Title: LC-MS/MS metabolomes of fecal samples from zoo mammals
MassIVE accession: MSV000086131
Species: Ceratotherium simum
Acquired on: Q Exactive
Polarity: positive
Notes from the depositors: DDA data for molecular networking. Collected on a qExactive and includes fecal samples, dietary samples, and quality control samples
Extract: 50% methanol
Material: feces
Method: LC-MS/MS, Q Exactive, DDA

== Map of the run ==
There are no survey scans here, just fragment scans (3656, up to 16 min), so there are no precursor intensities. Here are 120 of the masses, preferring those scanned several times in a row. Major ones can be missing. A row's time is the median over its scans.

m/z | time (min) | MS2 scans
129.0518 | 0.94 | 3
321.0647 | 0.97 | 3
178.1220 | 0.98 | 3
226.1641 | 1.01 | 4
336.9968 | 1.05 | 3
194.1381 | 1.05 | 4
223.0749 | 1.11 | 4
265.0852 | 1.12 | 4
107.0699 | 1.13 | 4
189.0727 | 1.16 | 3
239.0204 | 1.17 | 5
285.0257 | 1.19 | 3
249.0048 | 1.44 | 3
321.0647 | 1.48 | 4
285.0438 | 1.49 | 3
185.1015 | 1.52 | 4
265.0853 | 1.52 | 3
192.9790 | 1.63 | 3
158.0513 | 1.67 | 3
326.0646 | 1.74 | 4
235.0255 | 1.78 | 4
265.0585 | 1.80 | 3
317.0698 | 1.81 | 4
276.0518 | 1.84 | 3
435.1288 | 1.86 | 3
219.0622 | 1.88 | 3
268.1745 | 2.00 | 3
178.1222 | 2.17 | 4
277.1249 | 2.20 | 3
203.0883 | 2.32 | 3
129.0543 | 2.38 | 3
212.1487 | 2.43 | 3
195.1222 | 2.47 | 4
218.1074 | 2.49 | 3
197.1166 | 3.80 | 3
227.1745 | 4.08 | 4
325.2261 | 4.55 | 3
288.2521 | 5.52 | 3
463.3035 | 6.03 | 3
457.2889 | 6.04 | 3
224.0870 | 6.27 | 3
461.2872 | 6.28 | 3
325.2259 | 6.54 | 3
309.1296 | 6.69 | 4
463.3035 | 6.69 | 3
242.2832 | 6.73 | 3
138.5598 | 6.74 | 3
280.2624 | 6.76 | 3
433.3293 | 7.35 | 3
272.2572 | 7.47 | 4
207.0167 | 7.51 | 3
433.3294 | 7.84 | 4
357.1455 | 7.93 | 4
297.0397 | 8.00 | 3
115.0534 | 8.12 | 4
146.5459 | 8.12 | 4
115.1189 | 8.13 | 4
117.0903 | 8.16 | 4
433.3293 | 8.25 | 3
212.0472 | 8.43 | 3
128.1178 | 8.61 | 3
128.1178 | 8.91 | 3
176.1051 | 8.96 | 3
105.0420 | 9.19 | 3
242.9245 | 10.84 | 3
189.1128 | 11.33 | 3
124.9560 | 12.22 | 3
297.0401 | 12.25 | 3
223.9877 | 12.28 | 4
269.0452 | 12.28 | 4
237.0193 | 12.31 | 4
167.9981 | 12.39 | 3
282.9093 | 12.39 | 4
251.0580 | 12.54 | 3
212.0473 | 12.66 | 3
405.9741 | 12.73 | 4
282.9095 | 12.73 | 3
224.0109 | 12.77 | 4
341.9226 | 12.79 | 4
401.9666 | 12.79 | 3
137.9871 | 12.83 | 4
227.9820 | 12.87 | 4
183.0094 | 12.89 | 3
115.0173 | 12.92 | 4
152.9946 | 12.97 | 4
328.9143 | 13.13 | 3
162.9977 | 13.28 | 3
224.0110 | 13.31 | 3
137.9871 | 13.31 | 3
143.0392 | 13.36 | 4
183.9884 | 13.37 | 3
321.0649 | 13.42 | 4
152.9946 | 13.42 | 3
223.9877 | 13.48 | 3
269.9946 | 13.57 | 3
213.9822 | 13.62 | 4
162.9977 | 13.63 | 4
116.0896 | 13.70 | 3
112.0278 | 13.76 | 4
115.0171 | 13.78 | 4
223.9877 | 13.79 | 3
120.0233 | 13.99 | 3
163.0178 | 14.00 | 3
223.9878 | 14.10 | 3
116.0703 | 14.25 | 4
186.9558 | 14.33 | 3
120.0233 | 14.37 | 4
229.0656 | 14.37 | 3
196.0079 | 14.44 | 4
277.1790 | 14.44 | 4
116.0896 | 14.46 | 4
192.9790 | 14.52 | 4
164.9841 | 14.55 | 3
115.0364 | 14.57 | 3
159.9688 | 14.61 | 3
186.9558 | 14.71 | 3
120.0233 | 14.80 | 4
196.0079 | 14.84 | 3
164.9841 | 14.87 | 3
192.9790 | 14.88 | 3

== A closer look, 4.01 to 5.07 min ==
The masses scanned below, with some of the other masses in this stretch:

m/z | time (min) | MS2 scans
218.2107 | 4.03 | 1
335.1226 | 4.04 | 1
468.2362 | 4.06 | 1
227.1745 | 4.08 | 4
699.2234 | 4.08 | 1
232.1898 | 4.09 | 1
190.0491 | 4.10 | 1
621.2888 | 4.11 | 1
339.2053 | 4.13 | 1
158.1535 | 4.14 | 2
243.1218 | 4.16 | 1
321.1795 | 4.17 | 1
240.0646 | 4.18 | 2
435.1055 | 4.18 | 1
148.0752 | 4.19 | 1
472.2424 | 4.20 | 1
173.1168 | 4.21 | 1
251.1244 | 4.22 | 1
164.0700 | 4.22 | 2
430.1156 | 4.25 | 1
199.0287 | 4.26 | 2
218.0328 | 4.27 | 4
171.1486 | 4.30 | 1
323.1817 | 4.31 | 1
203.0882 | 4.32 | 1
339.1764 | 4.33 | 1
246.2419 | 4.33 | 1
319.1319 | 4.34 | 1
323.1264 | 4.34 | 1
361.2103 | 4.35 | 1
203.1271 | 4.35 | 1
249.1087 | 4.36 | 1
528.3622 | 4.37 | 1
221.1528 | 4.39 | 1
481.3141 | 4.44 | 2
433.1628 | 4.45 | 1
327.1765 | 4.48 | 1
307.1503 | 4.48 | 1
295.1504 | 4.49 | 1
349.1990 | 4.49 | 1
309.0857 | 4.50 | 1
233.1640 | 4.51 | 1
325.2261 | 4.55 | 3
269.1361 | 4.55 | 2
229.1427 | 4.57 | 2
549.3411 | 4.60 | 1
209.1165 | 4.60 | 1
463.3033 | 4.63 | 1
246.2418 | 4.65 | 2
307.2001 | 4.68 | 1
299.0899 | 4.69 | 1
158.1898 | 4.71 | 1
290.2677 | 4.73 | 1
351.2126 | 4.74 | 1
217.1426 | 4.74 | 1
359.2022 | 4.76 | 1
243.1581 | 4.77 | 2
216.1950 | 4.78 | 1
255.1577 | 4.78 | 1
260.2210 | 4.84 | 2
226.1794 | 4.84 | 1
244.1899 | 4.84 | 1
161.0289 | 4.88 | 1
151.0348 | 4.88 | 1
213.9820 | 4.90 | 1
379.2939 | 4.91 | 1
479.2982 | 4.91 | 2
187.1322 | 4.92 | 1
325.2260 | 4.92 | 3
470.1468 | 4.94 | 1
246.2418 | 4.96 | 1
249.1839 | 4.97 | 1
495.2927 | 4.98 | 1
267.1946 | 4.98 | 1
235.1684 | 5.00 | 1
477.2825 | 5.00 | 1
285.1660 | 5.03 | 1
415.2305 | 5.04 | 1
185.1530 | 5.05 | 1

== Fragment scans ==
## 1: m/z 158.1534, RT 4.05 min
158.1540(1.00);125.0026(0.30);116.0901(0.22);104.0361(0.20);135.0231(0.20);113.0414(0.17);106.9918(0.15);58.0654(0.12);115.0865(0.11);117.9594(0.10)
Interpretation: Best ion formula, uncertain: C9H20NO+. The call may need more than this one scan.

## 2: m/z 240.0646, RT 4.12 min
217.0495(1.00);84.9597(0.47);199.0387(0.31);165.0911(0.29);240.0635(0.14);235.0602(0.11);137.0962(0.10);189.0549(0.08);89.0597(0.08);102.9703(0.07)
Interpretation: Reads as calcium adduct ion (CaC8H14N3O3+). (p = 0.84)

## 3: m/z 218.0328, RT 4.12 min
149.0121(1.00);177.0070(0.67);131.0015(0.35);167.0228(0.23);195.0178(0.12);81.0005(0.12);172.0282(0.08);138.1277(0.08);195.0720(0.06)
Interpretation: Reads as metal adduct ion. (p = 0.84)

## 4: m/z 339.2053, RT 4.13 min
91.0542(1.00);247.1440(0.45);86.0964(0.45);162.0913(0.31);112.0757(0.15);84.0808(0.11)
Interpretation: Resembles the [M]+ spectrum of Denatonium (CC[N+](CC)(CC(=O)Nc1c(C)cccc1C)Cc1ccccc1, m/z 325.2274); the precursor differs by +O -H2. Ion formula C21H27N2O2+. Likely change: CH2 oxidized to a carbonyl. The scaffold is a hypothesis.
Assigned peaks: 247.1440: C14H19N2O2+ (C7H8 lost); 162.0913: C10H12NO+; 112.0757: C6H10NO+; 91.0542: C7H7+; 86.0964: C5H12N+; 84.0808: C5H10N+

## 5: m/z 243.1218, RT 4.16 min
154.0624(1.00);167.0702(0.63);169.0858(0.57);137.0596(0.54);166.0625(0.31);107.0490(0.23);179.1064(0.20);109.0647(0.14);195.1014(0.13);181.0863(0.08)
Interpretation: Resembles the [M+H]+ spectrum of Guaifenesin (COc1ccccc1OCC(O)CO, m/z 199.0965); the precursor differs by +C2H4O. So [M+H]+ of C12H18O5. The link is tentative.
Assigned peaks: 195.1014: C11H15O3+ (CH4O2 lost); 181.0863: C10H13O3+ (C2H6O2 lost); 179.1064: C11H15O2+ (CH2O2 + H2O lost); 169.0858: C9H13O3+ (C3H6O2 lost); 167.0702: C9H11O3+ (C3H8O2 lost); 166.0625: C9H10O3+•; 154.0624: C8H10O3+•; 137.0596: C8H9O2+; 109.0647: C7H9O+; 107.0490: C7H7O+

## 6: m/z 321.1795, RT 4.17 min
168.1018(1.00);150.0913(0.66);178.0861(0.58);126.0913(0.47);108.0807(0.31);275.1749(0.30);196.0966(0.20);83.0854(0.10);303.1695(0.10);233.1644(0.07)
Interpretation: C17H25N2O4+; most likely C17H24N2O4 as [M+H]+. No structure assigned. (p = 0.92).
Assigned peaks: 303.1695: C17H23N2O3+ (H2O lost); 275.1749: C16H23N2O2+ (CH2O2 lost); 233.1644: C14H21N2O+ (C3H4O3 lost); 196.0966: C10H14NO3+; 178.0861: C10H12NO2+; 168.1018: C9H14NO2+; 150.0913: C9H12NO+; 126.0913: C7H12NO+; 108.0807: C7H10N+; 83.0854: C6H11+

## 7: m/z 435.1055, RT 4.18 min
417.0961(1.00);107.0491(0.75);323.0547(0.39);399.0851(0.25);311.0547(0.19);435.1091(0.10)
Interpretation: Composition C24H19O8+; not identified further. (p = 1.00).
Assigned peaks: 435.1091: C24H19O8+ (precursor); 417.0961: C24H17O7+ (H2O lost); 399.0851: C24H15O6+ (2 H2O lost); 323.0547: C18H11O6+; 311.0547: C17H11O6+; 107.0491: C7H7O+

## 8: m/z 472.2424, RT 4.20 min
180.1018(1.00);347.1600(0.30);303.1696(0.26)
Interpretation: Tentative formulas, best first: C25H34N3O6+ 0.59. Top candidate: [M+H]+ of C25H33N3O6. Under C25H34N3O6+: fragment formulas: 347.1600 C18H23N2O5+, 303.1696 C17H23N2O3+, 180.1018 C10H14NO2+.

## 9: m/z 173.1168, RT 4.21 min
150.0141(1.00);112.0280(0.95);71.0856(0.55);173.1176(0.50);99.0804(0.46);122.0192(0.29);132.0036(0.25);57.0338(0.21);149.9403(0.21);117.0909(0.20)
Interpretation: Composition C9H17O3+; not identified further. This scan alone may not settle the call. Some main peaks are unassigned, so the spectrum may be mixed.

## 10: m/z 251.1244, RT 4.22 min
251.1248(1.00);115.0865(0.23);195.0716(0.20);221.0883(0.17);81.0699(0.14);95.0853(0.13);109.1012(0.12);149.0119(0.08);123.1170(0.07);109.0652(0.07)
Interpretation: Best ion formula, uncertain: C12H20NaO4+. This scan alone may not settle the call.

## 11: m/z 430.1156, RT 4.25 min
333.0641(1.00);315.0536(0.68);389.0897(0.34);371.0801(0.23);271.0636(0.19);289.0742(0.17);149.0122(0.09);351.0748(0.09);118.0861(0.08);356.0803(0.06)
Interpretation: Small ions: 118.0861 C5H12NO2+. Tentative formulas, best first: C18H24NO9S+ 0.25.

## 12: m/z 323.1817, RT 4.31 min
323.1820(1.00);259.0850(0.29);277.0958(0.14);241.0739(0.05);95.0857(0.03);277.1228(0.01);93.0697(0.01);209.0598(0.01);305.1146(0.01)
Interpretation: Best ion formula, uncertain: C16H28NaO5+. Another ion of the same compound would help confirm this.

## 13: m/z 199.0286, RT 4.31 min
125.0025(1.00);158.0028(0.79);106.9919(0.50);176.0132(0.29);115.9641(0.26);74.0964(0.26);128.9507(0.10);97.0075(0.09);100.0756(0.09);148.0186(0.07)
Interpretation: No annotation.

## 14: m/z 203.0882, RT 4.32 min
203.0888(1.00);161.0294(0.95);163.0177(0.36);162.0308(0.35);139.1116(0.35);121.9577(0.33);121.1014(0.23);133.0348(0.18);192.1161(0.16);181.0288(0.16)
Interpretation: Unknown.

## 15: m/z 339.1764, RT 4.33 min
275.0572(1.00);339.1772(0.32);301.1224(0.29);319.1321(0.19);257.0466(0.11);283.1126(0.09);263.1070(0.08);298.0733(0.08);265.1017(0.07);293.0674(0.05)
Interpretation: Composition C16H28NaO6+; not identified further. Another ion of the same compound would help confirm this. Some main peaks are unassigned, so the spectrum may be mixed.

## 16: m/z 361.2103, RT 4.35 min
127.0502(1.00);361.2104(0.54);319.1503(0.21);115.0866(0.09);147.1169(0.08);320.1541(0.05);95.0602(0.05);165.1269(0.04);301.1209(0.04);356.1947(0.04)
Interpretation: Best ion formula, uncertain: C20H29N2O4+. Another ion of the same compound would help confirm this. (p = 0.55).
Assigned peaks: 361.2104: C20H29N2O4+ (precursor); 165.1269: C11H17O+; 147.1169: C11H15+; 127.0502: C5H7N2O2+; 115.0866: C5H11N2O+; 95.0602: C5H7N2+

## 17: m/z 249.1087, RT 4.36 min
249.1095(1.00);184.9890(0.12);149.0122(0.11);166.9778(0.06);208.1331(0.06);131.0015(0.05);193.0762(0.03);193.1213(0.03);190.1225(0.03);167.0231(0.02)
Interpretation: Composition C12H18NaO4+; not identified further. This scan alone may not settle the call.

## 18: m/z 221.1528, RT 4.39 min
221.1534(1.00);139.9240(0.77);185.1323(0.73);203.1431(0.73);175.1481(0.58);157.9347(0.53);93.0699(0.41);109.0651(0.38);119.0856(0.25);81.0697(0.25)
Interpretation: Composition C14H21O2+; not identified further. (p = 1.00).
Assigned peaks: 221.1534: C14H21O2+ (precursor); 203.1431: C14H19O+ (H2O lost); 185.1323: C14H17+ (2 H2O lost); 175.1481: C13H19+ (CH2O2 lost); 119.0856: C9H11+; 109.0651: C7H9O+; 93.0699: C7H9+; 81.0697: C6H9+

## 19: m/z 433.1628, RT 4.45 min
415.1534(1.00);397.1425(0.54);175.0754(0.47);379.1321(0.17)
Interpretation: Best ion formula, uncertain: C26H25O6+. This scan alone may not settle the call. (p = 0.75).
Assigned peaks: 415.1534: C26H23O5+ (H2O lost); 397.1425: C26H21O4+ (2 H2O lost); 379.1321: C26H19O3+ (3 H2O lost); 175.0754: C11H11O2+

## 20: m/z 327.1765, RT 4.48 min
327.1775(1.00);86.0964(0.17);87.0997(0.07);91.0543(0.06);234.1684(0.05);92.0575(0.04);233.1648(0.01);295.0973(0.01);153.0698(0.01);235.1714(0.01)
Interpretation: Small ions: 91.0543 C7H7+, 86.0964 C5H12N+. Often a marker: 91.0543 (benzyl or tropylium), 86.0964 (leucine or isoleucine immonium); isomers are possible.

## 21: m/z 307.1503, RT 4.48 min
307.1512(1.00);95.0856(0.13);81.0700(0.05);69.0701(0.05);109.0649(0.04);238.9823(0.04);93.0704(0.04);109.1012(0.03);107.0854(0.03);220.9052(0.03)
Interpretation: Best ion formula, uncertain: C15H24NaO5+. (p = 0.61).
Assigned peaks: 307.1512: C15H24NaO5+ (precursor); 109.1012: C8H13+; 109.0649: C7H9O+; 107.0854: C8H11+; 95.0856: C7H11+; 93.0704: C7H9+; 81.0700: C6H9+; 69.0701: C5H9+

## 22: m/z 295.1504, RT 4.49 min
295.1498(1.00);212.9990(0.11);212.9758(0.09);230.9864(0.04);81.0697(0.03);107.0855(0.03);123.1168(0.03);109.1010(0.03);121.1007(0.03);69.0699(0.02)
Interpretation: Best ion formula, uncertain: C14H24NaO5+. Another ion of the same compound would help confirm this.

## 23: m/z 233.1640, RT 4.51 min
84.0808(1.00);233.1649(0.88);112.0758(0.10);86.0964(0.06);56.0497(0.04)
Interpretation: C14H21N2O+; most likely C14H20N2O as [M+H]+. No structure assigned. (p = 0.74).
Assigned peaks: 233.1649: C14H21N2O+ (precursor); 112.0758: C6H10NO+; 86.0964: C5H12N+; 84.0808: C5H10N+; 56.0497: C3H6N+
Ranked candidates for C14H20N2O [M+H]+: Cc1cccc(C)c1NC(=O)CN(C)C1CC1 (in silico) (0.15); other (0.85)

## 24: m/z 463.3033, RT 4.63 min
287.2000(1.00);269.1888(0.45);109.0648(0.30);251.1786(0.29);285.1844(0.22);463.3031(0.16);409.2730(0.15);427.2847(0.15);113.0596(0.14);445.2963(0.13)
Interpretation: C27H43O6+; most likely C27H42O6 as [M+H]+. No structure assigned. (p = 0.74).
Assigned peaks: 463.3031: C27H43O6+ (precursor); 427.2847: C27H39O4+ (2 H2O lost); 409.2730: C27H37O3+ (3 H2O lost); 287.2000: C19H27O2+; 285.1844: C19H25O2+; 251.1786: C19H23+; 113.0596: C6H9O2+; 109.0648: C7H9O+

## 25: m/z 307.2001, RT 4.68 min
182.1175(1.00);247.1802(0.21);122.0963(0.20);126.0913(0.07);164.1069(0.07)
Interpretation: Best ion formula, uncertain: C17H27N2O3+. (p = 0.51).
Assigned peaks: 247.1802: C15H23N2O+ (C2H4O2 lost); 182.1175: C10H16NO2+; 164.1069: C10H14NO+; 126.0913: C7H12NO+; 122.0963: C8H12N+

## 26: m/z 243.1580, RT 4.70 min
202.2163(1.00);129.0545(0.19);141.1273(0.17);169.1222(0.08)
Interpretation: Composition C13H23O4+; not identified further. This scan alone may not settle the call. Some main peaks are unassigned, so the spectrum may be mixed.

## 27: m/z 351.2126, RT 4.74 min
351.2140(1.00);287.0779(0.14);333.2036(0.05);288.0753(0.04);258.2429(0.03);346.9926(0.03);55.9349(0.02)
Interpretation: Best ion formula, uncertain: C18H32NaO5+. This scan alone may not settle the call.

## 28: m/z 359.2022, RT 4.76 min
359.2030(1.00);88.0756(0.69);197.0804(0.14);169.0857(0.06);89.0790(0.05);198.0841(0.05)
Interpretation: Best ion formula, uncertain: C14H27N6O5+. The call may need more than this one scan. (p = 0.63).
Assigned peaks: 359.2030: C14H27N6O5+ (precursor); 197.0804: C10H13O4+; 169.0857: C9H13O3+; 88.0756: C4H10NO+

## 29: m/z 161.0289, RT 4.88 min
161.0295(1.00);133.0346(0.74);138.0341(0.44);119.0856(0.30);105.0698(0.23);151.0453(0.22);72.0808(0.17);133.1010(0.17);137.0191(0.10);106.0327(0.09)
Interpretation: Reads as magnesium adduct ion (MgC4H9O5+). (p = 0.55)

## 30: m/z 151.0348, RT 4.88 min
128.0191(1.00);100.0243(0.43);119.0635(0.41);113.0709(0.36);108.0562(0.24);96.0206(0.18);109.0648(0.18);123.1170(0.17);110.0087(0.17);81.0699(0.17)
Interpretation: Unassigned.

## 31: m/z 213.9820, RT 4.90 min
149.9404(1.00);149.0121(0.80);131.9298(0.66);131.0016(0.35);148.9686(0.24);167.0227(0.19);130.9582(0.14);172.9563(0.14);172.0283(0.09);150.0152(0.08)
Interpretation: Reads as inorganic or metal-containing ion. (p = 0.80)

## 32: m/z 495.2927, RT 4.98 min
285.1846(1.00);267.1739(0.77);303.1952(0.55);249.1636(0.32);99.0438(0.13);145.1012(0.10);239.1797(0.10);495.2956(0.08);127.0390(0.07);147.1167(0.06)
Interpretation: C27H43O8+; most likely C27H42O8 as [M+H]+. No structure assigned. (p = 0.90). Likely class: Steroids and steroid derivatives.
Assigned peaks: 495.2956: C27H43O8+ (precursor); 303.1952: C19H27O3+; 285.1846: C19H25O2+; 267.1739: C19H23O+; 249.1636: C19H21+; 239.1797: C18H23+; 147.1167: C11H15+; 145.1012: C11H13+; 127.0390: C6H7O3+; 99.0438: C5H7O2+

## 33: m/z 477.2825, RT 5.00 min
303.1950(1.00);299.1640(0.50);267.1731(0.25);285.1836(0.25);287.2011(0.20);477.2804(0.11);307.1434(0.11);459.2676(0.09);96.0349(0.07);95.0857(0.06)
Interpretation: Best ion formula, uncertain: C27H41O7+. (p = 0.81).
Assigned peaks: 477.2804: C27H41O7+ (precursor); 303.1950: C19H27O3+; 299.1640: C19H23O3+; 287.2011: C19H27O2+; 95.0857: C7H11+
Ranked candidates for C27H40O7 [M+H]+: CC(=O)OCCC(C)(C)C(=O)OC1CC(C)C=C2C=CC(C)C(CCC3CC(O)CC(=O)O3)C21 (0.11); other (0.89)

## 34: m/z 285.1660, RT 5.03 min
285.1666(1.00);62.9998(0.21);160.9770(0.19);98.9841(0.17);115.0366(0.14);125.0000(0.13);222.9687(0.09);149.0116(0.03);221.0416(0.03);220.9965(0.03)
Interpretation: Best ion formula, uncertain: C13H26NaO5+.

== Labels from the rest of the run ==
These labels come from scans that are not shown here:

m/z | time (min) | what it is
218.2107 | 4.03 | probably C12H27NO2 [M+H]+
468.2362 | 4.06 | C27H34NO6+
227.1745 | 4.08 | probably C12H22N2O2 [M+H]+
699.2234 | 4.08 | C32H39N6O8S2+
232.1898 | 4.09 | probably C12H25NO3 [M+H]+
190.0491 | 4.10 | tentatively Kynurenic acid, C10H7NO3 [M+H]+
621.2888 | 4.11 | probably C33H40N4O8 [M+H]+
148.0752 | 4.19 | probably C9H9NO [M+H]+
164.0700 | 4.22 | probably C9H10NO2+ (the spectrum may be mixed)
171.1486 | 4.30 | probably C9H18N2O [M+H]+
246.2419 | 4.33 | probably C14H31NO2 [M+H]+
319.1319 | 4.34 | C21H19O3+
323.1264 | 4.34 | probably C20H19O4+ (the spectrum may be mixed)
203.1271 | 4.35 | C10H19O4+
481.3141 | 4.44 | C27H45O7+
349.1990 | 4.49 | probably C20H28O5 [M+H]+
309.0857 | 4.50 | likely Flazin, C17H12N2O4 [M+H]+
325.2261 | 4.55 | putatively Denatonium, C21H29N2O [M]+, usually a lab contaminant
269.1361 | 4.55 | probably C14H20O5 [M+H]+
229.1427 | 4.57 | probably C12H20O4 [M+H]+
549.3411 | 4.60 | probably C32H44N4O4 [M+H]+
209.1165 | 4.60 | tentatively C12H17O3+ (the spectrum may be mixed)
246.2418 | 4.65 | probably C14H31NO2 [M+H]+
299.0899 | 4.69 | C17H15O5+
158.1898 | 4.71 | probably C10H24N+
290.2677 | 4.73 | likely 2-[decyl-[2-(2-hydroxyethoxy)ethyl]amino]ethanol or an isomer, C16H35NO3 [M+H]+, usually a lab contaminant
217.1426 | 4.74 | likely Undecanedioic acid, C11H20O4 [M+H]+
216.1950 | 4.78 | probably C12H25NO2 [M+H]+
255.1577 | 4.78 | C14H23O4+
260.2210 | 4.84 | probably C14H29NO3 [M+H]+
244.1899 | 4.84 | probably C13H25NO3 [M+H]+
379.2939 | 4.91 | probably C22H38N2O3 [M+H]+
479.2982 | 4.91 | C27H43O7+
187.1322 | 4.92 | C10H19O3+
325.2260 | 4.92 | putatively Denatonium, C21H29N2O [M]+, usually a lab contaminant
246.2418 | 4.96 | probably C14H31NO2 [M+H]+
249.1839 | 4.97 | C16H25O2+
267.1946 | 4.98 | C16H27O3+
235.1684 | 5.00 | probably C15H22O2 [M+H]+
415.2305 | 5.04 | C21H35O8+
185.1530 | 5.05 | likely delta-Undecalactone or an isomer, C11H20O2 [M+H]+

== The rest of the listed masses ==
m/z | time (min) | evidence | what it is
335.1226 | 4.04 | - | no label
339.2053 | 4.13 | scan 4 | C21H27N2O2+
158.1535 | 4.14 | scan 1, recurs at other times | tentatively C9H20NO+ (perhaps background, or a peak's tail)
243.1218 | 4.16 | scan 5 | probably C12H18O5 [M+H]+
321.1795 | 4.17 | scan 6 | probably C17H24N2O4 [M+H]+
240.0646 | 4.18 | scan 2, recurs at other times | probably a calcium adduct ion (perhaps background, or a peak's tail)
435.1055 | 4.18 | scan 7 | C24H19O8+
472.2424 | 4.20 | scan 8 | no label
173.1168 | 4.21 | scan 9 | probably C9H17O3+ (the spectrum may be mixed)
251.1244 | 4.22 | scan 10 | tentatively C12H20NaO4+
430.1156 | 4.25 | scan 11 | no label
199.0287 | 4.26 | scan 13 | no label
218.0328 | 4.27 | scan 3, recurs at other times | probably a metal adduct ion (perhaps background, or a peak's tail)
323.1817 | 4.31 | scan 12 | tentatively C16H28NaO5+
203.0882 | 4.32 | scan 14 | no label
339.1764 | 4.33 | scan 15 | probably C16H28NaO6+ (the spectrum may be mixed)
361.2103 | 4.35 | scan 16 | tentatively C20H29N2O4+
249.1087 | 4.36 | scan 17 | probably C12H18NaO4+
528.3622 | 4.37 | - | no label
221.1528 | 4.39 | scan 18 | C14H21O2+
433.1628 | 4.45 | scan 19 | tentatively C26H25O6+
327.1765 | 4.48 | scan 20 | no label
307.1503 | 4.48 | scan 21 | tentatively C15H24NaO5+
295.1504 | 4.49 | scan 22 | tentatively C14H24NaO5+
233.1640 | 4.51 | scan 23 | probably C14H20N2O [M+H]+
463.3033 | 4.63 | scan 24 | probably C27H42O6 [M+H]+
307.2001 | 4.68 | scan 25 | tentatively C17H27N2O3+
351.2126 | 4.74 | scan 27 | tentatively C18H32NaO5+
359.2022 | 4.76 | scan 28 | tentatively C14H27N6O5+
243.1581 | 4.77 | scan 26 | probably C13H23O4+ (the spectrum may be mixed)
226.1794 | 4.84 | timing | probably [M+H-H2O]+ of the molecule that gives 244.1899 (C13H25NO3)
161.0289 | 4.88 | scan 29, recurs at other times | probably a magnesium adduct ion (perhaps background, or a peak's tail)
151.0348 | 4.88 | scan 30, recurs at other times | no label (perhaps background, or a peak's tail)
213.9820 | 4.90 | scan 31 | probably an inorganic or metal-containing ion
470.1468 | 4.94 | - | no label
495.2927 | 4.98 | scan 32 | probably C27H42O8 [M+H]+
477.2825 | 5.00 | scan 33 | tentatively C27H41O7+
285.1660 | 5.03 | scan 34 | tentatively C13H26NaO5+

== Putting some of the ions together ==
- At 4.84 min, 2 masses probably come from one molecule, C13H25NO3: 244.1899 [M+H]+ and 226.1794 [M+H-H2O]+.